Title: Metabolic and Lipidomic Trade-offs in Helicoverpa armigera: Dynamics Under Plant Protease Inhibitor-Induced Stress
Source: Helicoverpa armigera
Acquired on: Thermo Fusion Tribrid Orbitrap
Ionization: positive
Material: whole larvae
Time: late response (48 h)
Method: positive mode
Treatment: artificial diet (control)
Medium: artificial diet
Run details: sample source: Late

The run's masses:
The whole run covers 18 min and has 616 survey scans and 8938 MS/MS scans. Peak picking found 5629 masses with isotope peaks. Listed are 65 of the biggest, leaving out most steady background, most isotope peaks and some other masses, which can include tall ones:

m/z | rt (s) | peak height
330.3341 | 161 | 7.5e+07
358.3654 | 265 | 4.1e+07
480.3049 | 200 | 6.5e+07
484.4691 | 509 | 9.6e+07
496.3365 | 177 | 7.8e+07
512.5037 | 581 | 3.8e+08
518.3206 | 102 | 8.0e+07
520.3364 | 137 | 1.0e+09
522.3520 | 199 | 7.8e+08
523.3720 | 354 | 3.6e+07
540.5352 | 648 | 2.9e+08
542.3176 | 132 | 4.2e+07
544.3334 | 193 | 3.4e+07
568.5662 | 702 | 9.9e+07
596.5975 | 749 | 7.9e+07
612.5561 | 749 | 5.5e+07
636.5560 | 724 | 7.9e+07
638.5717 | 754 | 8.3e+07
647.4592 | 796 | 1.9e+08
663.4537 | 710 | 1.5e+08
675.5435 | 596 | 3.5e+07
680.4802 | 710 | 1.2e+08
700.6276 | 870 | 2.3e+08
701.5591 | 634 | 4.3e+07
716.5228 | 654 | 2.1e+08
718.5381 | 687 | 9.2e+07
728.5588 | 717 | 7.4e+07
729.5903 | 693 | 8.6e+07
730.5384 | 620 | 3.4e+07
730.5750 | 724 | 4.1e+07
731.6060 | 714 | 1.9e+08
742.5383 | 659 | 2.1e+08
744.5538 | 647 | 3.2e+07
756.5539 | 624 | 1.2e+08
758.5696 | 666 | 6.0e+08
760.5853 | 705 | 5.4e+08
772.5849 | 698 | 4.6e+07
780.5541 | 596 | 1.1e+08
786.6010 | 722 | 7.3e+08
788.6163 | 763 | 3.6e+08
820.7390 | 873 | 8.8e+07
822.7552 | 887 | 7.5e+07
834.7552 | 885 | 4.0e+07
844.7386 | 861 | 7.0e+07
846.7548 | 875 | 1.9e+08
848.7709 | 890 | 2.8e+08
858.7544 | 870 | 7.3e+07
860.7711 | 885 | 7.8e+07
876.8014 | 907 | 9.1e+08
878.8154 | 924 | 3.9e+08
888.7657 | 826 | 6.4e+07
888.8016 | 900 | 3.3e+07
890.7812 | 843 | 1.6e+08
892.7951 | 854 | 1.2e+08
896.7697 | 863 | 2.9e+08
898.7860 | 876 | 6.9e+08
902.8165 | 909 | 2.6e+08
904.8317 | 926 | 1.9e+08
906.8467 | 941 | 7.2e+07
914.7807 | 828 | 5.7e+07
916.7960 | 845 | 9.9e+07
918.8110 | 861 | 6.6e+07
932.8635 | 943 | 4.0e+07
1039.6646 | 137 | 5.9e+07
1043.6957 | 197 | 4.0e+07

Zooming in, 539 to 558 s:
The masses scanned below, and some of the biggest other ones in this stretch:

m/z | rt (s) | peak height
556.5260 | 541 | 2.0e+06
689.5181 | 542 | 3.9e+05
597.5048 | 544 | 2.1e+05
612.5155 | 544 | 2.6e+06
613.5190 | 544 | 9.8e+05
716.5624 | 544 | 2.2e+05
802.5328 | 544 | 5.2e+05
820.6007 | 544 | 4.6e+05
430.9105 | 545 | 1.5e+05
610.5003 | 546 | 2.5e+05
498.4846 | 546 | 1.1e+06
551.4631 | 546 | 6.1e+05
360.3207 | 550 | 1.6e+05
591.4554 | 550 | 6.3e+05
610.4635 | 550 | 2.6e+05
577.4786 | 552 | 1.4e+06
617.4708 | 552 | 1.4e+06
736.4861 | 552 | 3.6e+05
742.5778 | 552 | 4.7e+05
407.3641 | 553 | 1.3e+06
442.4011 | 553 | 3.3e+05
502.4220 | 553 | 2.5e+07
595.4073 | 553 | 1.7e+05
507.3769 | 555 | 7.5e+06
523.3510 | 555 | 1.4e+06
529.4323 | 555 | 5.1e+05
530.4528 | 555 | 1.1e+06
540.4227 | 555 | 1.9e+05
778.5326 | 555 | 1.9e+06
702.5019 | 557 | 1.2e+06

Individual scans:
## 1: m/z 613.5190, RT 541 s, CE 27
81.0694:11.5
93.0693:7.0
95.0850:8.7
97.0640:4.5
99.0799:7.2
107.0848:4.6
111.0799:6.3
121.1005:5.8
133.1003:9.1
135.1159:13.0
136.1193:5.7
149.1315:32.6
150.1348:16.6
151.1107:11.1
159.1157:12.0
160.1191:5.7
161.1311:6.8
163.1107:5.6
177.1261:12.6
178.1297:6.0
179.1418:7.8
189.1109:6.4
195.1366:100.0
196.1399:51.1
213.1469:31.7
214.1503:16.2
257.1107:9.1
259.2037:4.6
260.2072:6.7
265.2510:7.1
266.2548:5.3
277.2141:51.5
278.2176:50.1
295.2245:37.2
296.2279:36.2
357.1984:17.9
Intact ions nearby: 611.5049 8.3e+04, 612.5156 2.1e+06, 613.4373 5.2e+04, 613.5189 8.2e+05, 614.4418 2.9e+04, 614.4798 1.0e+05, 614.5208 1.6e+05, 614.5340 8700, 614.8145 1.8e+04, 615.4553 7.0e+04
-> Tentative composition C36H70NO6+. The selected precursor is its M+1 isotope peak.

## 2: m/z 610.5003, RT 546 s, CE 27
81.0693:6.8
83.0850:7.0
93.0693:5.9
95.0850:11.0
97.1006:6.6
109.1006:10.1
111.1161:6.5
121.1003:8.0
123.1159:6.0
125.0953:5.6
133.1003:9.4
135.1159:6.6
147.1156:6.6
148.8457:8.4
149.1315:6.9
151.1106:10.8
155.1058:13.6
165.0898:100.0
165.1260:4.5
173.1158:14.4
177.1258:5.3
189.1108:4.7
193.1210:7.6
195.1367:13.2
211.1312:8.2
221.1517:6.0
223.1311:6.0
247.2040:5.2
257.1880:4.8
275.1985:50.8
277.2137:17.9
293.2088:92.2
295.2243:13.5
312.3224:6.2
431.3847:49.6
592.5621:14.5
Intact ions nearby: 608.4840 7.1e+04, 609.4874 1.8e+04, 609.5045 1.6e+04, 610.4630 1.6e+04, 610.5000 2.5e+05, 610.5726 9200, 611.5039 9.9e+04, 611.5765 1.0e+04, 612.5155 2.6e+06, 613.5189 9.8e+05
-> Fragments with one fitting formula: 149.1315 C11H17+, 147.1156 C11H15+, 135.1159 C10H15+, 133.1003 C10H13+, 123.1159 C9H15+, 121.1003 C9H13+, 111.1161 C8H15+, 109.1006 C8H13+, 97.1006 C7H13+, 95.0850 C7H11+, 93.0693 C7H9+, 83.0850 C6H11+, 81.0693 C6H9+. Ranked ion formulas (unconfirmed): C36H68NO6+, score 0.27. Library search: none.

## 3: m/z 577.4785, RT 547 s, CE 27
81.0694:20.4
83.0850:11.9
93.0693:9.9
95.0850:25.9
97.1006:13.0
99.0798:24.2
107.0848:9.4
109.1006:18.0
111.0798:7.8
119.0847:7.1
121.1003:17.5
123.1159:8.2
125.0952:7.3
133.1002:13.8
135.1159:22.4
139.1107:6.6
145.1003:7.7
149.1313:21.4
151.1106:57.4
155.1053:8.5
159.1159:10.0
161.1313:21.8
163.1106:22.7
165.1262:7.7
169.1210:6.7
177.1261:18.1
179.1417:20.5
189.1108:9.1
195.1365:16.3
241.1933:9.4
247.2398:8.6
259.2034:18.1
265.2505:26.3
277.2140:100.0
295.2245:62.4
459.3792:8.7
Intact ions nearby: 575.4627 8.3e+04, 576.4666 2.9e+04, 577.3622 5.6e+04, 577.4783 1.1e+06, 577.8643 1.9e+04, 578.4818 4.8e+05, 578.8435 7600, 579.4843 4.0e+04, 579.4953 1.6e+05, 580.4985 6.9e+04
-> Tentative composition C36H65O5+.
Fragment ions:
m/z 81.0694 C6H9+
m/z 83.0850 C6H11+
m/z 93.0693 C7H9+
m/z 95.0850 C7H11+
m/z 97.1006 C7H13+
m/z 99.0798 C6H11O+
m/z 107.0848 C8H11+
m/z 109.1006 C8H13+
m/z 111.0798 C7H11O+
m/z 119.0847 C9H11+
m/z 121.1003 C9H13+
m/z 123.1159 C9H15+
m/z 125.0952 C8H13O+
m/z 133.1002 C10H13+
m/z 135.1159 C10H15+
m/z 139.1107 C9H15O+
m/z 145.1003 C11H13+
m/z 149.1313 C11H17+
m/z 151.1106 C10H15O+
m/z 155.1053 C9H15O2+
m/z 159.1159 C12H15+
m/z 161.1313 C12H17+
m/z 163.1106 C11H15O+
m/z 165.1262 C11H17O+
m/z 169.1210 C10H17O2+
m/z 177.1261 C12H17O+
m/z 179.1417 C12H19O+
m/z 189.1108 C9H17O4+
m/z 195.1365 C12H19O2+
m/z 241.1933 C18H25+
m/z 247.2398 C18H31+
m/z 259.2034 C18H27O+
m/z 265.2505 C18H33O+
m/z 277.2140 C18H29O2+
m/z 295.2245 C18H31O3+
m/z 459.3792 C30H51O3+ (C6H14O2 lost)

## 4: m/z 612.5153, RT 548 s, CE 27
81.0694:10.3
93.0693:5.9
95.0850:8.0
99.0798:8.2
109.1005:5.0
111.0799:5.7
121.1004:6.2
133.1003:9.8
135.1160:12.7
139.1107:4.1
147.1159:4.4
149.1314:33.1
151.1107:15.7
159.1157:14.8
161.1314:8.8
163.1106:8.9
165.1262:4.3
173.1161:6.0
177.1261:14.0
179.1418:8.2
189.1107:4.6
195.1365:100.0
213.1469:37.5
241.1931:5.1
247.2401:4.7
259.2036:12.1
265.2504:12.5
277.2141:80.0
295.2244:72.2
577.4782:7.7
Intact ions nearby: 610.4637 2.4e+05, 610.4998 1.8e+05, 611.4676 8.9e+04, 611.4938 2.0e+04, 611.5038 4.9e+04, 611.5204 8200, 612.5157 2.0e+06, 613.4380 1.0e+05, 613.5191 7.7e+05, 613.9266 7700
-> Ion C36H70NO6+, likely [M+NH4]+ of C36H66O6; structure open.
Fragment ions:
m/z 81.0694 C6H9+
m/z 93.0693 C7H9+
m/z 95.0850 C7H11+
m/z 99.0798 C6H11O+
m/z 109.1005 C8H13+
m/z 111.0799 C7H11O+
m/z 121.1004 C9H13+
m/z 133.1003 C10H13+
m/z 135.1160 C10H15+
m/z 139.1107 C9H15O+
m/z 147.1159 C11H15+
m/z 149.1314 C11H17+
m/z 151.1107 C10H15O+
m/z 159.1157 C12H15+
m/z 161.1314 C12H17+
m/z 163.1106 C11H15O+
m/z 165.1262 C11H17O+
m/z 173.1161 C9H17O3+
m/z 177.1261 C12H17O+
m/z 179.1418 C12H19O+
m/z 189.1107 C9H17O4+
m/z 195.1365 C12H19O2+
m/z 213.1469 C12H21O3+
m/z 241.1931 C18H25+
m/z 247.2401 C18H31+
m/z 259.2036 C18H27O+
m/z 265.2504 C18H33O+
m/z 277.2141 C18H29O2+
m/z 295.2244 C18H31O3+
m/z 577.4782 C36H65O5+ (H2O + NH3 lost)

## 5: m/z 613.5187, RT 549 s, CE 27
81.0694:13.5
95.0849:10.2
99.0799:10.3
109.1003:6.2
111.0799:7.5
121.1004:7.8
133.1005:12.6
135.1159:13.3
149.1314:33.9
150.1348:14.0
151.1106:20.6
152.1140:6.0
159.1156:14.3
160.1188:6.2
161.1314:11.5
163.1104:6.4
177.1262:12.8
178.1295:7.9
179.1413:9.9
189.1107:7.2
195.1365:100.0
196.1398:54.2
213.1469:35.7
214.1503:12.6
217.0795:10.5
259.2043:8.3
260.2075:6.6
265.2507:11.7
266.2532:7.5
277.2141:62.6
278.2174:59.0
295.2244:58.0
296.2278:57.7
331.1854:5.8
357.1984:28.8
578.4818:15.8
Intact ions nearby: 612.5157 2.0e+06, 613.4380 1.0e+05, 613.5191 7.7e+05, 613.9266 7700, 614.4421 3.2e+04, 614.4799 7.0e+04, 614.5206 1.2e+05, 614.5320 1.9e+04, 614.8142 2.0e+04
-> Tentative composition C36H70NO6+. The selected precursor is its M+1 isotope peak.

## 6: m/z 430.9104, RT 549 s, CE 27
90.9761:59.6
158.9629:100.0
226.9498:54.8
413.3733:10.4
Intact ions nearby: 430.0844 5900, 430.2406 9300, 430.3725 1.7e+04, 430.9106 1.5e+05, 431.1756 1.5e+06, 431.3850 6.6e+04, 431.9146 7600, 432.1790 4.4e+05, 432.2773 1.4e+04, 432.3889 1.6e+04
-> Reads as salt cluster ion. The spectrum may be mixed.

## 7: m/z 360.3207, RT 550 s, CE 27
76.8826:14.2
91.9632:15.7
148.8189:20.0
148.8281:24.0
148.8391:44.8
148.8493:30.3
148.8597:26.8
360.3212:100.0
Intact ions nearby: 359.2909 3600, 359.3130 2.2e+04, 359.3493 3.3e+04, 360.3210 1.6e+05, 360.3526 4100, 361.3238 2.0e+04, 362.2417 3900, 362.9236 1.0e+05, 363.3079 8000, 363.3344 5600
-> Tentative composition C22H43NNaO+. Another ion of the same compound would help confirm this. Some main peaks are unassigned, so the spectrum may be mixed.

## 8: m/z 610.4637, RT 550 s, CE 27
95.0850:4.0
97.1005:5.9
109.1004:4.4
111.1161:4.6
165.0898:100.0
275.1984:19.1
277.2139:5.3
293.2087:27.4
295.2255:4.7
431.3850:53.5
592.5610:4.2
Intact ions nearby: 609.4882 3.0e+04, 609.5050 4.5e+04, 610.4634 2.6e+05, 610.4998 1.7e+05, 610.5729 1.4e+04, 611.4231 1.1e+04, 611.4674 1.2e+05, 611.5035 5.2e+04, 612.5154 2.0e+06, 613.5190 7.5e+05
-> Ion C35H64NO7+, likely [M+NH4]+ of C35H60O7; structure open. Class: Prenol lipids.
Candidates for C35H60O7 [M+NH4]+, with the chance of each:
Cc1c(C)c2c(c(C)c1OC1OC(CO)C(O)C(O)C1O)CCC(C)(CCCC(C)CCCC(C)CCCC(C)C)O2 0.47
Cc1c(C)c2c(c(C)c1OC1OC(C(O)CO)C(O)C1O)CCC(C)(CCCC(C)CCCC(C)CCCC(C)C)O2 0.10
Cc1cc(COC2OC(CO)C(O)C(O)C2O)c(C)c2c1CCC(C)(CCCC(C)CCCC(C)CCCC(C)C)O2 0.07
Cc1c(C)c2c(c(C)c1OC(=O)OCC(CO)(CO)CO)CCC(C)(CCCC(C)CCCC(C)CCCC(C)C)O2 0.05
Cc1c(C)c2c(c(C)c1OC(=O)OCC(O)C(C)(O)CO)CCC(C)(CCCC(C)CCCC(C)CCCC(C)C)O2 0.03
none of these 0.28
Fragment ions:
m/z 95.0850 C7H11+
m/z 97.1005 C7H13+
m/z 109.1004 C8H13+
m/z 111.1161 C8H15+
m/z 165.0898 C10H13O2+
m/z 275.1984 C18H27O2+
m/z 277.2139 C18H29O2+
m/z 293.2087 C18H29O3+
m/z 295.2255 C18H31O3+
m/z 431.3850 C29H51O2+ (C6H13NO5 lost)

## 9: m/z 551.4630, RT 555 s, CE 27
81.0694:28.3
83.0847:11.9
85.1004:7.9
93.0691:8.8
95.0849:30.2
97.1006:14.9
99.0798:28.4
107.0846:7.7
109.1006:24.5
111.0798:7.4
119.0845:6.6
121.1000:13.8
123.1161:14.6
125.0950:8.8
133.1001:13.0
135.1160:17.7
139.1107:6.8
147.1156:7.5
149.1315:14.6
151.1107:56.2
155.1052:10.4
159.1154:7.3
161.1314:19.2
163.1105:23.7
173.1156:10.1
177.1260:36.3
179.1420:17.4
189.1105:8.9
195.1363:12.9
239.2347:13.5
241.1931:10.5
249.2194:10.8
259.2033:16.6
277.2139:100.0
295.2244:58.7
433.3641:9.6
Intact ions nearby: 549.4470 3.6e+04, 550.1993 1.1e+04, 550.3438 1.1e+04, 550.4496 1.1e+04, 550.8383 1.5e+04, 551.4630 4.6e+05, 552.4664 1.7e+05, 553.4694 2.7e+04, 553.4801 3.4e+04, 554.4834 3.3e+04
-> Tentative composition C34H63O5+.
Fragment ions:
m/z 81.0694 C6H9+
m/z 83.0847 C6H11+
m/z 85.1004 C6H13+
m/z 93.0691 C7H9+
m/z 95.0849 C7H11+
m/z 97.1006 C7H13+
m/z 99.0798 C6H11O+
m/z 107.0846 C8H11+
m/z 109.1006 C8H13+
m/z 111.0798 C7H11O+
m/z 119.0845 C9H11+
m/z 121.1000 C9H13+
m/z 123.1161 C9H15+
m/z 125.0950 C8H13O+
m/z 133.1001 C10H13+
m/z 135.1160 C10H15+
m/z 139.1107 C9H15O+
m/z 147.1156 C11H15+
m/z 149.1315 C11H17+
m/z 151.1107 C10H15O+
m/z 155.1052 C9H15O2+
m/z 159.1154 C12H15+
m/z 161.1314 C12H17+
m/z 163.1105 C11H15O+
m/z 173.1156 C9H17O3+
m/z 177.1260 C12H17O+
m/z 179.1420 C12H19O+
m/z 189.1105 C9H17O4+
m/z 195.1363 C12H19O2+
m/z 239.2347 C16H31O+
m/z 241.1931 C18H25+
m/z 249.2194 C17H29O+
m/z 259.2033 C18H27O+
m/z 277.2139 C18H29O2+
m/z 295.2244 C18H31O3+
m/z 433.3641 C28H49O3+ (C6H14O2 lost)

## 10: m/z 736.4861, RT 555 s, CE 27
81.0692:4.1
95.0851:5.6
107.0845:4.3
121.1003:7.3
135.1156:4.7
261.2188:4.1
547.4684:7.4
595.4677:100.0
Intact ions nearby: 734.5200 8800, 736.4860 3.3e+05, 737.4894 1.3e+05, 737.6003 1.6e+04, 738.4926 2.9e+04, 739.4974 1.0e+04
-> Composition C41H71NO8P+; not identified further.
Fragment ions:
m/z 81.0692 C6H9+
m/z 95.0851 C7H11+
m/z 107.0845 C8H11+
m/z 121.1003 C9H13+
m/z 135.1156 C10H15+
m/z 261.2188 C18H29O+
m/z 547.4684 C35H63O4+ (C6H8NO4P lost)
m/z 595.4677 C39H63O4+ (C2H8NO4P lost)

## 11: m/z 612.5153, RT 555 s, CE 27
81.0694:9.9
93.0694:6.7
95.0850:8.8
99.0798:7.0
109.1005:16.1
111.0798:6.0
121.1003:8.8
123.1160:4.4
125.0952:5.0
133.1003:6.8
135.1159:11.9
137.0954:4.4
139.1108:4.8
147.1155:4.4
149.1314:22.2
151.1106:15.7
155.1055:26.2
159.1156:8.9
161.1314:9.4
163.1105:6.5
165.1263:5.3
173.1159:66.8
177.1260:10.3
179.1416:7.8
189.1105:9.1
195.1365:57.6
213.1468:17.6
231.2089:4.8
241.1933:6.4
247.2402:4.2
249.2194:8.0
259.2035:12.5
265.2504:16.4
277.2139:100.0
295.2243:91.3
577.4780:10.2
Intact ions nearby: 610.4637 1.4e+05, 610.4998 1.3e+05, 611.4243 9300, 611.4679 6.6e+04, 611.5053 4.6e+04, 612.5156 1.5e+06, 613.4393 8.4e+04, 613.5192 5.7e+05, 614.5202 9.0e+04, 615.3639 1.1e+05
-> Ion C36H70NO6+, likely [M+NH4]+ of C36H66O6; structure open.
Fragment ions:
m/z 81.0694 C6H9+
m/z 93.0694 C7H9+
m/z 95.0850 C7H11+
m/z 99.0798 C6H11O+
m/z 109.1005 C8H13+
m/z 111.0798 C7H11O+
m/z 121.1003 C9H13+
m/z 123.1160 C9H15+
m/z 125.0952 C8H13O+
m/z 133.1003 C10H13+
m/z 135.1159 C10H15+
m/z 137.0954 C9H13O+
m/z 139.1108 C9H15O+
m/z 147.1155 C11H15+
m/z 149.1314 C11H17+
m/z 151.1106 C10H15O+
m/z 155.1055 C9H15O2+
m/z 159.1156 C12H15+
m/z 161.1314 C12H17+
m/z 163.1105 C11H15O+
m/z 165.1263 C11H17O+
m/z 173.1159 C9H17O3+
m/z 177.1260 C12H17O+
m/z 179.1416 C12H19O+
m/z 189.1105 C9H17O4+
m/z 195.1365 C12H19O2+
m/z 213.1468 C12H21O3+
m/z 231.2089 C17H27+
m/z 241.1933 C18H25+
m/z 247.2402 C18H31+
m/z 249.2194 C17H29O+
m/z 259.2035 C18H27O+
m/z 265.2504 C18H33O+
m/z 277.2139 C18H29O2+
m/z 295.2243 C18H31O3+
m/z 577.4780 C36H65O5+ (H2O + NH3 lost)

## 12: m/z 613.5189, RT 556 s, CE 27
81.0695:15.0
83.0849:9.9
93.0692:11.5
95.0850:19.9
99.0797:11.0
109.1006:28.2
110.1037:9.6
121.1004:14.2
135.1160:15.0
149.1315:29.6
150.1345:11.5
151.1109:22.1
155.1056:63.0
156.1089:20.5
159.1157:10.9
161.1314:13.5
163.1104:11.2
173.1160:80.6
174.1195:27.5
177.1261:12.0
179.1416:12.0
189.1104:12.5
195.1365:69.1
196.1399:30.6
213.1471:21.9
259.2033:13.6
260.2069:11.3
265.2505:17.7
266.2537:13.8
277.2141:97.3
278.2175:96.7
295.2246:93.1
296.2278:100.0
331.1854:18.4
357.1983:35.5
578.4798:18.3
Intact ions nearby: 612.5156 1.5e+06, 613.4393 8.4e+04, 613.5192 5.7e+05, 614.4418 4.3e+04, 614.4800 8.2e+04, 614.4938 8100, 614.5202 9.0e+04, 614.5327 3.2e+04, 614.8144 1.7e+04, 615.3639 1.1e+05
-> Tentative composition C36H70NO6+. The selected precursor is its M+1 isotope peak.

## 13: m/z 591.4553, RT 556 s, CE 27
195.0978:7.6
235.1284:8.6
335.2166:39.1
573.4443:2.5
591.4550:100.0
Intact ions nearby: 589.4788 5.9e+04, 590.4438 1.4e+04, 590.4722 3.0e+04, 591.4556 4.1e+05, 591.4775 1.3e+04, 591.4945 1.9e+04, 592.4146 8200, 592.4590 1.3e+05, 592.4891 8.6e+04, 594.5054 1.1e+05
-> Tentative composition C34H64NaO6+. Another ion of the same compound would help confirm this.
Fragment ions:
m/z 195.0978 C9H16NaO3+
m/z 235.1284 C12H20NaO3+
m/z 335.2166 C18H32NaO4+
m/z 573.4443 C34H62NaO5+ (H2O lost)
m/z 591.4550 C34H64NaO6+ precursor

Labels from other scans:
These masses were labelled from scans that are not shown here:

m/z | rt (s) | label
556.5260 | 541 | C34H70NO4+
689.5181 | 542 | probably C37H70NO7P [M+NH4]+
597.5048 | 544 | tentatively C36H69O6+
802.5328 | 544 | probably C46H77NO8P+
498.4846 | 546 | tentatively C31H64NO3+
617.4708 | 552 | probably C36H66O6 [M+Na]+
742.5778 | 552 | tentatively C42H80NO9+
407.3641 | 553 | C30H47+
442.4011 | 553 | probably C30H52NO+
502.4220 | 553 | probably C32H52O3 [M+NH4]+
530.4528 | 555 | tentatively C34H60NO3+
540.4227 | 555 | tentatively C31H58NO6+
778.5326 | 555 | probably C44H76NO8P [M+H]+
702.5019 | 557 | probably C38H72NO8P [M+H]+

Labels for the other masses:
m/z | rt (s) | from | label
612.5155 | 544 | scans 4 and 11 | probably C36H66O6 [M+NH4]+
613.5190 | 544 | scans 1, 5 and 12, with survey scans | probably an isotope peak of 612.5155
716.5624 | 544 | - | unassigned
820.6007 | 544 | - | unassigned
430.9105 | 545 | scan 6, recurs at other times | probably a salt cluster ion (perhaps background, or a peak's tail)
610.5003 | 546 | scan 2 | unassigned
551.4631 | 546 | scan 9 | tentatively C34H63O5+
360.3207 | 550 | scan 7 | tentatively C22H43NNaO+ (the spectrum may be mixed)
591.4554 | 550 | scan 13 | tentatively C34H64NaO6+
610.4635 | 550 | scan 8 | probably C35H60O7 [M+NH4]+
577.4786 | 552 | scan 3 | tentatively C36H65O5+
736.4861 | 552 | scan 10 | C41H71NO8P+
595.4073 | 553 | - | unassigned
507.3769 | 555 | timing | probably [M+Na]+ of the molecule that gives 502.4220 (C32H52O3)
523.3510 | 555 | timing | probably [M+K]+ of the molecule that gives 502.4220 (C32H52O3)
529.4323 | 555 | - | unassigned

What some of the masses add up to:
- At 553 s, 3 masses probably come from one molecule, C32H52O3: 502.4220 [M+NH4]+, 507.3769 [M+Na]+ and 523.3510 [M+K]+.